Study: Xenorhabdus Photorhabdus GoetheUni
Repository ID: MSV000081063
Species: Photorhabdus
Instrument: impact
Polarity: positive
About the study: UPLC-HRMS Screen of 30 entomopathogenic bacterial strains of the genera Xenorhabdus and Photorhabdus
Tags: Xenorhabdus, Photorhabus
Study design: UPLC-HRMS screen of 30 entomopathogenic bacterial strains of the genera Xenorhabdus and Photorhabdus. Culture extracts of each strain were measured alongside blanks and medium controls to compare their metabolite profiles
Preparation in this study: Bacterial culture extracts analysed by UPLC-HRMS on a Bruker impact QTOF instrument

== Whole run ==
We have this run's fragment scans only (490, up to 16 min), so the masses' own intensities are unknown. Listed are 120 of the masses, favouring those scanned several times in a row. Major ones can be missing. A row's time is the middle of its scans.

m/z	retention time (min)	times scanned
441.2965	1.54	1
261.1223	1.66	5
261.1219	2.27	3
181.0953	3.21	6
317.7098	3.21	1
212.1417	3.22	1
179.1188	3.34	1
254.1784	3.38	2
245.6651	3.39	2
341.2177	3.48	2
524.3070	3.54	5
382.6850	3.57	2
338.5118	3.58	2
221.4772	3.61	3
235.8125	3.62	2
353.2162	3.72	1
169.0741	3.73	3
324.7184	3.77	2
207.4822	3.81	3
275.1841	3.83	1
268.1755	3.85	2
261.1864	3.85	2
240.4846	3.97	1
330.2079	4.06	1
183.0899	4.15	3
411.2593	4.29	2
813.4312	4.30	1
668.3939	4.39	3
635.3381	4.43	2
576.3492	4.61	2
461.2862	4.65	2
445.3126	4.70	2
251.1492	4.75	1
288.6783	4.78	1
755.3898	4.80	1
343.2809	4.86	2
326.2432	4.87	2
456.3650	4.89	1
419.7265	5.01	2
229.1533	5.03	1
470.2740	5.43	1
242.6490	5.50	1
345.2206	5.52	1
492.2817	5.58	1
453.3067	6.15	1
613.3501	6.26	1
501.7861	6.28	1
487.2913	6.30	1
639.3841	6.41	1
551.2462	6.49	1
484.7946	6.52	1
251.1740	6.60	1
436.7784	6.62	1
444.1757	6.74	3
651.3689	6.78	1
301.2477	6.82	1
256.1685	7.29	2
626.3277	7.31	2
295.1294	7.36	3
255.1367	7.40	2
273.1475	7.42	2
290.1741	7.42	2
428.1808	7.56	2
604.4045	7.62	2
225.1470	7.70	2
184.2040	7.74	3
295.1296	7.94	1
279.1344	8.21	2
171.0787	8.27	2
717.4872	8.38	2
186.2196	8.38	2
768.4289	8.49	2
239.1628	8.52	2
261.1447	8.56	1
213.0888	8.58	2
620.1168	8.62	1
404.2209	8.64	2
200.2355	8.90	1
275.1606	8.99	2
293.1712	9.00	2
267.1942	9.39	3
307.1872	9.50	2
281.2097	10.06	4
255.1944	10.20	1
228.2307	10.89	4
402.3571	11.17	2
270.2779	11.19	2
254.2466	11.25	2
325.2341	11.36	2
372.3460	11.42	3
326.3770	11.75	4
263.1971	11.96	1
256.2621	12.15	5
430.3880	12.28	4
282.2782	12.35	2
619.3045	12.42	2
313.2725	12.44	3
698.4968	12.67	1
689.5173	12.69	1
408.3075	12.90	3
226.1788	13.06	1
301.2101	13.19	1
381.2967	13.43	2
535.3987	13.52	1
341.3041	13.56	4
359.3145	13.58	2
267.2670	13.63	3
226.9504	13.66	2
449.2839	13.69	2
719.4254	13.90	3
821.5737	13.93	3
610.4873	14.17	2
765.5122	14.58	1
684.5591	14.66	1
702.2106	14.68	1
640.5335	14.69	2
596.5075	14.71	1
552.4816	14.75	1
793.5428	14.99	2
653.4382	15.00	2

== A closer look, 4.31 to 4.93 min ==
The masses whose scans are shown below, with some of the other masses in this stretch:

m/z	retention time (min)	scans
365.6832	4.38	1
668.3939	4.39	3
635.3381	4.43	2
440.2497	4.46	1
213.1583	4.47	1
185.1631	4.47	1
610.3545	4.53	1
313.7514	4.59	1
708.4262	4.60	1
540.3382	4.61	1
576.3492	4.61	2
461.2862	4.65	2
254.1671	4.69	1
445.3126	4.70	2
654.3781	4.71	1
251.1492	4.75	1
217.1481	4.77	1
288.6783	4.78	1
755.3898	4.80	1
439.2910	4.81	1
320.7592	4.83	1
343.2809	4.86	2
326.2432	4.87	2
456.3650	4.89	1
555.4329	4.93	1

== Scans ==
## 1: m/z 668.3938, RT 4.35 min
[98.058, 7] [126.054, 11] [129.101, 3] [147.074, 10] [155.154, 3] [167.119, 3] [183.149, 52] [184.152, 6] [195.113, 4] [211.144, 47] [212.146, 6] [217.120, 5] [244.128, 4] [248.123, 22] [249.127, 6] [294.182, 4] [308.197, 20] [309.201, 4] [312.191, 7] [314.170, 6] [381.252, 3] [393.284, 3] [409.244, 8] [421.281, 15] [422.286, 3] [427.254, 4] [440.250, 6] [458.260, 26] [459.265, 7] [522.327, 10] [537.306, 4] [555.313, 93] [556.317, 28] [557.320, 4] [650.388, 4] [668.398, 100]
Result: Tentatively CCC(C)C(N)C(=O)N1CCCC1C(=O)N1CCCC1C(=O)NC(CC(C)C)C(=O)NC(C(=O)NC(CCC(N)=O)C(=O)O)C(C)O or a related isomer (C31H53N7O9, [M+H]+). Confidence 0.52. Class: Polypeptides.
Candidates for C31H53N7O9 [M+H]+, with the chance of each:
  CCC(C)C(N)C(=O)N1CCCC1C(=O)N1CCCC1C(=O)NC(CC(C)C)C(=O)NC(C(=O)NC(CCC(N)=O)C(=O)O)C(C)O, p=37%
  CCC(C)C(N)C(=O)N1CCCC1C(=O)N1CCCC1C(=O)NC(C(=O)NC(C(=O)NC(CCC(N)=O)C(=O)O)C(C)O)C(C)CC (in silico), p=3%
  other, p=60%
Annotated peaks:
  98.058 C5H8NO+
  126.054 C6H8NO2+
  183.149 C10H19N2O+
  195.113 C10H15N2O2+
  440.250 C20H34N5O6+
  522.327 C26H44N5O6+
  650.388 C31H52N7O8+
  668.398 C31H54N7O9+ (precursor)

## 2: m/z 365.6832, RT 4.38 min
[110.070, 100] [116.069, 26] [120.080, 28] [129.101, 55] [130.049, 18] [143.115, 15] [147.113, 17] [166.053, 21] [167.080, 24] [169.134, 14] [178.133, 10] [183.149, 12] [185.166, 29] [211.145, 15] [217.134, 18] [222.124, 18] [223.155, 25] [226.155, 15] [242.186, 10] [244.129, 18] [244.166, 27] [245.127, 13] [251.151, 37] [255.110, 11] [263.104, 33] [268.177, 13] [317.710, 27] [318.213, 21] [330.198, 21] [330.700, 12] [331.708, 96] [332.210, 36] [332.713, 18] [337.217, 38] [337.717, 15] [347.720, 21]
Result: By mass alone: 116.069 C5H10NO2+.

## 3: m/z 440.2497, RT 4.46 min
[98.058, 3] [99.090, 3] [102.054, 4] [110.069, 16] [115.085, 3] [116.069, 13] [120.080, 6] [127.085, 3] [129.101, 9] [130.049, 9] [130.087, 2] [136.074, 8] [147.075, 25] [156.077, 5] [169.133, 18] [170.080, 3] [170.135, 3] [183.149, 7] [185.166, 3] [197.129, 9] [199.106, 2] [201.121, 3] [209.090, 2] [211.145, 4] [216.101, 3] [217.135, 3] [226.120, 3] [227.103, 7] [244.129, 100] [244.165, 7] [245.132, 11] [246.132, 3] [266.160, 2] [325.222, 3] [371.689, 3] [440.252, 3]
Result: Likely formula C20H33N5O6 ([M+H]+, ion C20H34N5O6+). Confidence 0.92. Class: Polypeptides.
Candidates for C20H33N5O6 [M+H]+, with the chance of each:
  CC(C)C(NC(=O)C1CCCN1)C(=O)N1CCCC1C(=O)NC(CCC(N)=O)C(=O)O (in silico), p=21%
  other, p=79%
Annotated peaks:
  110.069 C5H8N3+
  116.069 C5H10NO2+
  120.080 C8H10N+
  129.101 C6H13N2O+
  130.049 C5H8NO3+
  136.074 C8H10NO+
  147.075 C5H11N2O3+
  169.133 C9H17N2O+
  183.149 C10H19N2O+
  197.129 C15H17+
  211.145 C16H19+

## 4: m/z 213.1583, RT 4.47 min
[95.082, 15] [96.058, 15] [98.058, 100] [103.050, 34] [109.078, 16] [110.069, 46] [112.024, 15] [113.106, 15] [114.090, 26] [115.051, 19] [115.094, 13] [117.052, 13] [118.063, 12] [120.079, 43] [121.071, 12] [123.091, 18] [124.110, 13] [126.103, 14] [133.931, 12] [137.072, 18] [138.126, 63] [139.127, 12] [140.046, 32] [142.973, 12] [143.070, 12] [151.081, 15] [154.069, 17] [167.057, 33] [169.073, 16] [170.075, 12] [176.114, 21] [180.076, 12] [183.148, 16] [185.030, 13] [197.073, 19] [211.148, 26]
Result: Tentative composition C11H21N2O2+. This scan alone may not settle the call. Much of the strong signal is not assigned to this ion.

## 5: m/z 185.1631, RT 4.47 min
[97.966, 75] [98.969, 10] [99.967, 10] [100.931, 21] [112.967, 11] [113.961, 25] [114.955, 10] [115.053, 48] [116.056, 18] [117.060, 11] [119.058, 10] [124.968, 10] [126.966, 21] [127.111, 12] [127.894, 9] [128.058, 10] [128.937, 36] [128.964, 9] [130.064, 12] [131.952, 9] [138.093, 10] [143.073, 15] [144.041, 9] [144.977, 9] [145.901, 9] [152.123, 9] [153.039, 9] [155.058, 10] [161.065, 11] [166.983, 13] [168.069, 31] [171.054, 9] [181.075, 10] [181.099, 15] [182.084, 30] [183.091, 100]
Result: Tentative composition C10H21N2O+. This scan alone may not settle the call. Much of the strong signal is not assigned to this ion.

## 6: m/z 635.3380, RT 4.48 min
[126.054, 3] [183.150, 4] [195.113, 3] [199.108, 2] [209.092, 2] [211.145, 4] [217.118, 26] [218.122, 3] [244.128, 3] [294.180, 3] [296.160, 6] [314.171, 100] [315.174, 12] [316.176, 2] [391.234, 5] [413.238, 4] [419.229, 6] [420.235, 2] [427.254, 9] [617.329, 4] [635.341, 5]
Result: Likely formula C30H46N6O9 ([M+H]+, ion C30H47N6O9+). Confidence 0.91. Class: Polypeptides.
Candidates for C30H46N6O9 [M+H]+, with the chance of each:
  CC(C)CC(NC(=O)C1CCCN1C(=O)C1CCC(=O)N1)C(=O)N1CCCC1C(=O)N1CCCC1C(=O)NC(C(=O)O)C(C)O (in silico), p=13%
  CCC(C)C(NC(=O)C1CCCN1C(=O)C1CCC(=O)N1)C(=O)N1CCCC1C(=O)N1CCCC1C(=O)NC(C(=O)O)C(C)O (in silico), p=3%
  other, p=84%
Annotated peaks:
  419.229 C21H31N4O5+
  635.341 C30H47N6O9+ (precursor)

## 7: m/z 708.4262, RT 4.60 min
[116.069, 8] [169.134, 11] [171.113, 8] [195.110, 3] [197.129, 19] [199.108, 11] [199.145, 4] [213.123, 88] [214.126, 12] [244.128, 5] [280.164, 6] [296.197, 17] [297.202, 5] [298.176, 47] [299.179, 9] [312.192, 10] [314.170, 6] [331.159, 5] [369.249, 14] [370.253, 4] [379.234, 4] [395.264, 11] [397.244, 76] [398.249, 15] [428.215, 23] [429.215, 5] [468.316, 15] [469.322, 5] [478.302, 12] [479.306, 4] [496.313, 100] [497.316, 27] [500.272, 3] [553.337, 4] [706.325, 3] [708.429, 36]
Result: [M+H]+ of C34H57N7O9; probably CC(C)C(NC(=O)C(NC(=O)C1CCCN1C(=O)C(N)C(C)O)C(C)C)C(=O)NC(C(=O)N1CCCC1C(=O)N1CCCC1C(=O)O)C(C)C or a near isomer. Confidence 0.78. Class: Polypeptides.
Annotated peaks:
  116.069 C5H10NO2+
  169.134 C9H17N2O+
  171.113 C8H15N2O2+
  199.108 C9H15N2O3+
  199.145 C15H19+
  708.429 C34H58N7O9+ (precursor)

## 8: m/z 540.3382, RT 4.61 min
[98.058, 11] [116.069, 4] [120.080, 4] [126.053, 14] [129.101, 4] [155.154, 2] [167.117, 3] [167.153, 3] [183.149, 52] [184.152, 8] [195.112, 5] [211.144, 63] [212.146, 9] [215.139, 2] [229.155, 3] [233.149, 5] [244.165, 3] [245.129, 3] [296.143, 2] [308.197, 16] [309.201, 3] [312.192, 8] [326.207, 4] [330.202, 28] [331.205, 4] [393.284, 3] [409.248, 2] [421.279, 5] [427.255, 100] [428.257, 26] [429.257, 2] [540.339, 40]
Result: Likely formula C26H45N5O7 ([M+H]+, ion C26H46N5O7+). Confidence 0.96. Class: Polypeptides.
Candidates for C26H45N5O7 [M+H]+, with the chance of each:
  CCC(C)C(N)C(=O)N1CCCC1C(=O)N1CCCC1C(=O)NC(CC(C)C)C(=O)NC(C(=O)O)C(C)O, p=46%
  CCC(C)C(N)C(=O)N1CCCC1C(=O)N1CCCC1C(=O)NC(C(=O)NC(C(=O)O)C(C)O)C(C)CC (in silico), p=4%
  CC(C)CC(N)C(=O)N1CCCC1C(=O)N1CCCC1C(=O)NC(CC(C)C)C(=O)NC(C(=O)O)C(C)O (in silico), p=3%
  other, p=47%
Annotated peaks:
  98.058 C5H8NO+
  120.080 C8H10N+
  126.053 C6H8NO2+
  183.149 C10H19N2O+
  195.112 C10H15N2O2+
  211.144 C11H19N2O2+
  308.197 C16H26N3O3+
  312.192 C15H26N3O4+
  326.207 C16H28N3O4+
  421.279 C22H37N4O4+
  540.339 C26H46N5O7+ (precursor)

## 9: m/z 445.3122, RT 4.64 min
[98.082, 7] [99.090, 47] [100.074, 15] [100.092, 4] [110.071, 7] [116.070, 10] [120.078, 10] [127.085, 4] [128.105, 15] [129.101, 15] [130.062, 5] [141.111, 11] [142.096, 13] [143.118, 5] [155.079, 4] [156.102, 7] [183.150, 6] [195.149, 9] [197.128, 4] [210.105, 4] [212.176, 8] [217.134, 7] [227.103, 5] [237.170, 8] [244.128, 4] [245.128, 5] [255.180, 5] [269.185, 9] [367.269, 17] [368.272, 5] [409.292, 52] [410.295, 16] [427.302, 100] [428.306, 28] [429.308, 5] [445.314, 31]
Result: The ion is C20H41N6O5+. Another ion of the same compound would help confirm this. Confidence 0.95.
Annotated peaks:
  99.090 C5H11N2+
  100.074 C5H10NO+
  110.071 C5H8N3+
  116.070 C5H10NO2+
  120.078 C8H10N+
  128.105 C7H14NO+
  129.101 C6H13N2O+
  130.062 C9H8N+
  141.111 C6H13N4+
  142.096 C6H12N3O+
  143.118 C7H15N2O+
  155.079 C7H11N2O2+
  156.102 C8H14NO2+
  195.149 C11H19N2O+
  197.128 C10H17N2O2+
  244.128 C10H18N3O4+
  255.180 C12H23N4O2+
  367.269 C19H35N4O3+
  409.292 C20H37N6O3+
  427.302 C20H39N6O4+
  445.314 C20H41N6O5+ (precursor)

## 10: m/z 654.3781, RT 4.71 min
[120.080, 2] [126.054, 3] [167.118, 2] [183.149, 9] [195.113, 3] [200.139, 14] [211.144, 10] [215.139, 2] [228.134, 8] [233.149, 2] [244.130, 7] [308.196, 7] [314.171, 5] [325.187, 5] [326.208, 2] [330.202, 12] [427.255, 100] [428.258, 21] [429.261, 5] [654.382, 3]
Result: Tentatively CCC(C)C(NC(=O)C(N)CC(N)=O)C(=O)N1CCCC1C(=O)N1CCCC1C(=O)NC(CC(C)C)C(=O)NC(C(=O)O)C(C)O or a related isomer (C30H51N7O9, [M+H]+). Confidence 0.52. Class: Polypeptides.
Candidates for C30H51N7O9 [M+H]+, with the chance of each:
  CCC(C)C(NC(=O)C(N)CC(N)=O)C(=O)N1CCCC1C(=O)N1CCCC1C(=O)NC(CC(C)C)C(=O)NC(C(=O)O)C(C)O, p=37%
  CC(C)CC(NC(=O)C1CCCN1C(=O)C1CCCN1C(=O)C(CC(C)C)NC(=O)C(N)CC(N)=O)C(=O)NC(C(=O)O)C(C)O, p=6%
  other, p=57%
Annotated peaks:
  183.149 C10H19N2O+
  211.144 C11H19N2O2+
  654.382 C30H52N7O9+ (precursor)

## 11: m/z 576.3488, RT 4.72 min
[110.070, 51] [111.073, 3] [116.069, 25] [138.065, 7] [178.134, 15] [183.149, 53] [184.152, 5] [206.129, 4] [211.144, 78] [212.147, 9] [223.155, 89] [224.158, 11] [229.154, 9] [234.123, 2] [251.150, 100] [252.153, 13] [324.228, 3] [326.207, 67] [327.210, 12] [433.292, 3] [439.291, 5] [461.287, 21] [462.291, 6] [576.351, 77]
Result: Likely formula C28H45N7O6 ([M+H]+, ion C28H46N7O6+). Confidence 1.00. Class: Polypeptides.
Candidates for C28H45N7O6 [M+H]+, with the chance of each:
  CC(C)CC(NC(=O)C1CCCN1C(=O)C(CC(C)C)NC(=O)C(N)Cc1cnc[nH]1)C(=O)N1CCCC1C(=O)O, p=13%
  CCC(C)C(NC(=O)C1CCCN1C(=O)C(NC(=O)C(N)Cc1cnc[nH]1)C(C)CC)C(=O)N1CCCC1C(=O)O (in silico), p=4%
  CCC(C)C(NC(=O)C(N)Cc1cnc[nH]1)C(=O)N1CCCC1C(=O)NC(CC(C)C)C(=O)N1CCCC1C(=O)O (in silico), p=3%
  other, p=80%
Annotated peaks:
  110.070 C5H8N3+
  116.069 C5H10NO2+
  138.065 C6H8N3O+
  183.149 C10H19N2O+
  211.144 C11H19N2O2+
  576.351 C28H46N7O6+ (precursor)

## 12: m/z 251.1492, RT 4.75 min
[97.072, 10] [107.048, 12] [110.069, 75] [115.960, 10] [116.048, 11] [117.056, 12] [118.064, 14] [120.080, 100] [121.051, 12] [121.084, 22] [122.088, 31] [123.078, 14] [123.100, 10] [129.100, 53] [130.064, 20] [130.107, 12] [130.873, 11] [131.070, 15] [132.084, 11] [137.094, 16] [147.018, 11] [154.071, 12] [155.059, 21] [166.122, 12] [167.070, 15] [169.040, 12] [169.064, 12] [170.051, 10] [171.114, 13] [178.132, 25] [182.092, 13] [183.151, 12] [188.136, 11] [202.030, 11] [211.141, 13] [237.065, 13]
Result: Ranked ion formulas (unconfirmed): C12H19N4O2+ 0.20.

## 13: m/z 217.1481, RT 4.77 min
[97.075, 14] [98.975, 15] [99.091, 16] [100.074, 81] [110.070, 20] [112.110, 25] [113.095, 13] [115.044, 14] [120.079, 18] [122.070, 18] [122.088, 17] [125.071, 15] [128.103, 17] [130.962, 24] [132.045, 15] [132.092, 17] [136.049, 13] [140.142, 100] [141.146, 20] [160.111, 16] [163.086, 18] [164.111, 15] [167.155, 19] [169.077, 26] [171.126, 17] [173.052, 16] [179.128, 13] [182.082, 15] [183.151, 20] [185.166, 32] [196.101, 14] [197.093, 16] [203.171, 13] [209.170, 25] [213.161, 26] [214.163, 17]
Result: By mass alone: 140.142 C9H18N+, 112.110 C7H14N+, 99.091 C5H11N2+.

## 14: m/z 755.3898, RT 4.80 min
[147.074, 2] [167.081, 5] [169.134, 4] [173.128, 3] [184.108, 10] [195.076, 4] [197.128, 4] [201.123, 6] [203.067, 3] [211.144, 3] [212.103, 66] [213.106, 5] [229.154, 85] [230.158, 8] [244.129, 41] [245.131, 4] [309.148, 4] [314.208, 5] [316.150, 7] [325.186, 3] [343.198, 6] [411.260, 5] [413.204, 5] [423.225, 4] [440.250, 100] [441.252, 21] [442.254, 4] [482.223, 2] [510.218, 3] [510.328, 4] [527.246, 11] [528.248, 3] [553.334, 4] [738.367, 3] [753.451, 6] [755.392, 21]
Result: Likely formula C33H54N8O12 ([M+H]+, ion C33H55N8O12+). Confidence 0.98.
Annotated peaks:
  167.081 C8H11N2O2+
  201.123 C9H17N2O3+
  755.392 C33H55N8O12+ (precursor)

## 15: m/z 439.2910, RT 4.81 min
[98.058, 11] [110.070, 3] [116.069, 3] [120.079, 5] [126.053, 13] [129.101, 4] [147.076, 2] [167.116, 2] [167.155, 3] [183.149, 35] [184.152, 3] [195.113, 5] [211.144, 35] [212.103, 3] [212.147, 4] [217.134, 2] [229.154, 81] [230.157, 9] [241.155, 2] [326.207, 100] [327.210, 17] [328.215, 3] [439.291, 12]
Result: Likely formula C22H38N4O5 ([M+H]+, ion C22H39N4O5+). Confidence 0.98. Class: Polypeptides.
Candidates for C22H38N4O5 [M+H]+, with the chance of each:
  CC(C)CC(N)C(=O)N1CCCC1C(=O)N1CCCC1C(=O)NC(CC(C)C)C(=O)O, p=9%
  CCC(C)C(N)C(=O)N1CCCC1C(=O)N1CCCC1C(=O)NC(CC(C)C)C(=O)O (in silico), p=7%
  CCC(C)C(NC(=O)C1CCCN1C(=O)C1CCCN1C(=O)C(N)CC(C)C)C(=O)O (in silico), p=4%
  CCC(C)C(N)C(=O)N1CCCC1C(=O)N1CCCC1C(=O)NC(C(=O)O)C(C)CC (in silico), p=4%
  other, p=76%
Annotated peaks:
  98.058 C5H8NO+
  120.079 C8H10N+
  126.053 C6H8NO2+
  183.149 C10H19N2O+
  195.113 C10H15N2O2+
  439.291 C22H39N4O5+ (precursor)

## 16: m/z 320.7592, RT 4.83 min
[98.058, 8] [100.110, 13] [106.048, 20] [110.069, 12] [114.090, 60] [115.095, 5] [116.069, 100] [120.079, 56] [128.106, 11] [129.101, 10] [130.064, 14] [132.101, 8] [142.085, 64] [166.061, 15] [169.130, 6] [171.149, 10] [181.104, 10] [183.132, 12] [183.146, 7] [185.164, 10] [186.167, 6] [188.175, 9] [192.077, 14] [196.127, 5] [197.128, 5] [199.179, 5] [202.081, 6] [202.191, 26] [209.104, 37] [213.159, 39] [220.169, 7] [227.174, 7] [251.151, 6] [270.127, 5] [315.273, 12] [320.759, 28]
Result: By mass alone: 116.069 C5H10NO2+, 106.048 C3H8NO3+, 100.110 C6H14N+.

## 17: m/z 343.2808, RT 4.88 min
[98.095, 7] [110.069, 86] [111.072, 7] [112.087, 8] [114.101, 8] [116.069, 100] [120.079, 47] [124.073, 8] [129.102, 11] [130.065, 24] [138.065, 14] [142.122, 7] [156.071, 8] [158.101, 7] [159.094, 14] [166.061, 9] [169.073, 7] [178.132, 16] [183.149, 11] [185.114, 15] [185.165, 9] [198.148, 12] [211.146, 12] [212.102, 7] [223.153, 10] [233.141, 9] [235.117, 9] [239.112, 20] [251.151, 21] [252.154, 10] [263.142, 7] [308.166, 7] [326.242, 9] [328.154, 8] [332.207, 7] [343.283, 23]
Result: By mass alone: 130.065 C9H8N+, 116.069 C5H10NO2+, 98.095 C6H12N+. Commonly read as 130.065 (indole methylene), though other structures fit.

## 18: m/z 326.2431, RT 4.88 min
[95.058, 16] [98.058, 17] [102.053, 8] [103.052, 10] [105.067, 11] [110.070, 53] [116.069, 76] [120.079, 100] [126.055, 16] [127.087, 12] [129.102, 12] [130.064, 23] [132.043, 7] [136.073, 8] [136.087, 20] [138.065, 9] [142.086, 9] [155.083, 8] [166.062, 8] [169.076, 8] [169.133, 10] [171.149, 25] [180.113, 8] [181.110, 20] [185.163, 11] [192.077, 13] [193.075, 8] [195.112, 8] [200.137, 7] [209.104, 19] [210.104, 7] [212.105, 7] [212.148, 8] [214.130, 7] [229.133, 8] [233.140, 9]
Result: Ranked ion formulas (unconfirmed): C17H32N3O3+ 0.28. By mass alone: 116.069 C5H10NO2+, 102.053 C4H8NO2+.

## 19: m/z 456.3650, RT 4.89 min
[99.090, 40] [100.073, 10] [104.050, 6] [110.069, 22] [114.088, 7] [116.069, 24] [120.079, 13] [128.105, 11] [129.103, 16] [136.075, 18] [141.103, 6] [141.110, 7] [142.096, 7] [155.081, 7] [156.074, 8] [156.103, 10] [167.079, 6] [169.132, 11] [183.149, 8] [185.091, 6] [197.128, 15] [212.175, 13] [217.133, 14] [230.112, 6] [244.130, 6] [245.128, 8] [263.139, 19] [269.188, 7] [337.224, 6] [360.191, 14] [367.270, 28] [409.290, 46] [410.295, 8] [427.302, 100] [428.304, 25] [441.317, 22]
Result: By mass alone: 129.103 C6H13N2O+, 116.069 C5H10NO2+, 99.090 C5H11N2+.

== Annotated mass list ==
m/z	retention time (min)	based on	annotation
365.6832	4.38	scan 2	unlabelled
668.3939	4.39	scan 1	tentatively CCC(C)C(N)C(=O)N1CCCC1C(=O)N1CCCC1C(=O)NC(CC(C)C)C(=O)NC(C(=O)NC(CCC(N)=O)C(=O)O)C(C)O or an isomer, C31H53N7O9 [M+H]+
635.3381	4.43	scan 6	probably C30H46N6O9 [M+H]+
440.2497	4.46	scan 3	probably C20H33N5O6 [M+H]+
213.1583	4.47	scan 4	tentatively C11H21N2O2+ (the spectrum may be mixed)
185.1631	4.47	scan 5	tentatively C10H21N2O+ (the spectrum may be mixed)
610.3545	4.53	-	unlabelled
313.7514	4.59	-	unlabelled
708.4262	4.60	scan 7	likely CC(C)C(NC(=O)C(NC(=O)C1CCCN1C(=O)C(N)C(C)O)C(C)C)C(=O)NC(C(=O)N1CCCC1C(=O)N1CCCC1C(=O)O)C(C)C or an isomer, C34H57N7O9 [M+H]+
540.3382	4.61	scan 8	probably C26H45N5O7 [M+H]+
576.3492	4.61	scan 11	probably C28H45N7O6 [M+H]+
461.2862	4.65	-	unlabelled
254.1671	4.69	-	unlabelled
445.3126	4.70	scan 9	probably C20H41N6O5+
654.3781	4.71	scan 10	tentatively CCC(C)C(NC(=O)C(N)CC(N)=O)C(=O)N1CCCC1C(=O)N1CCCC1C(=O)NC(CC(C)C)C(=O)NC(C(=O)O)C(C)O or an isomer, C30H51N7O9 [M+H]+
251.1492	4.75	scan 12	unlabelled
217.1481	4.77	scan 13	unlabelled
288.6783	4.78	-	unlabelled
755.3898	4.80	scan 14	probably C33H54N8O12 [M+H]+
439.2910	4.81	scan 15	probably C22H38N4O5 [M+H]+
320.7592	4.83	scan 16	unlabelled
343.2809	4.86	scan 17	unlabelled
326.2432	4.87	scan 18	unlabelled
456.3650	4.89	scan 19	unlabelled
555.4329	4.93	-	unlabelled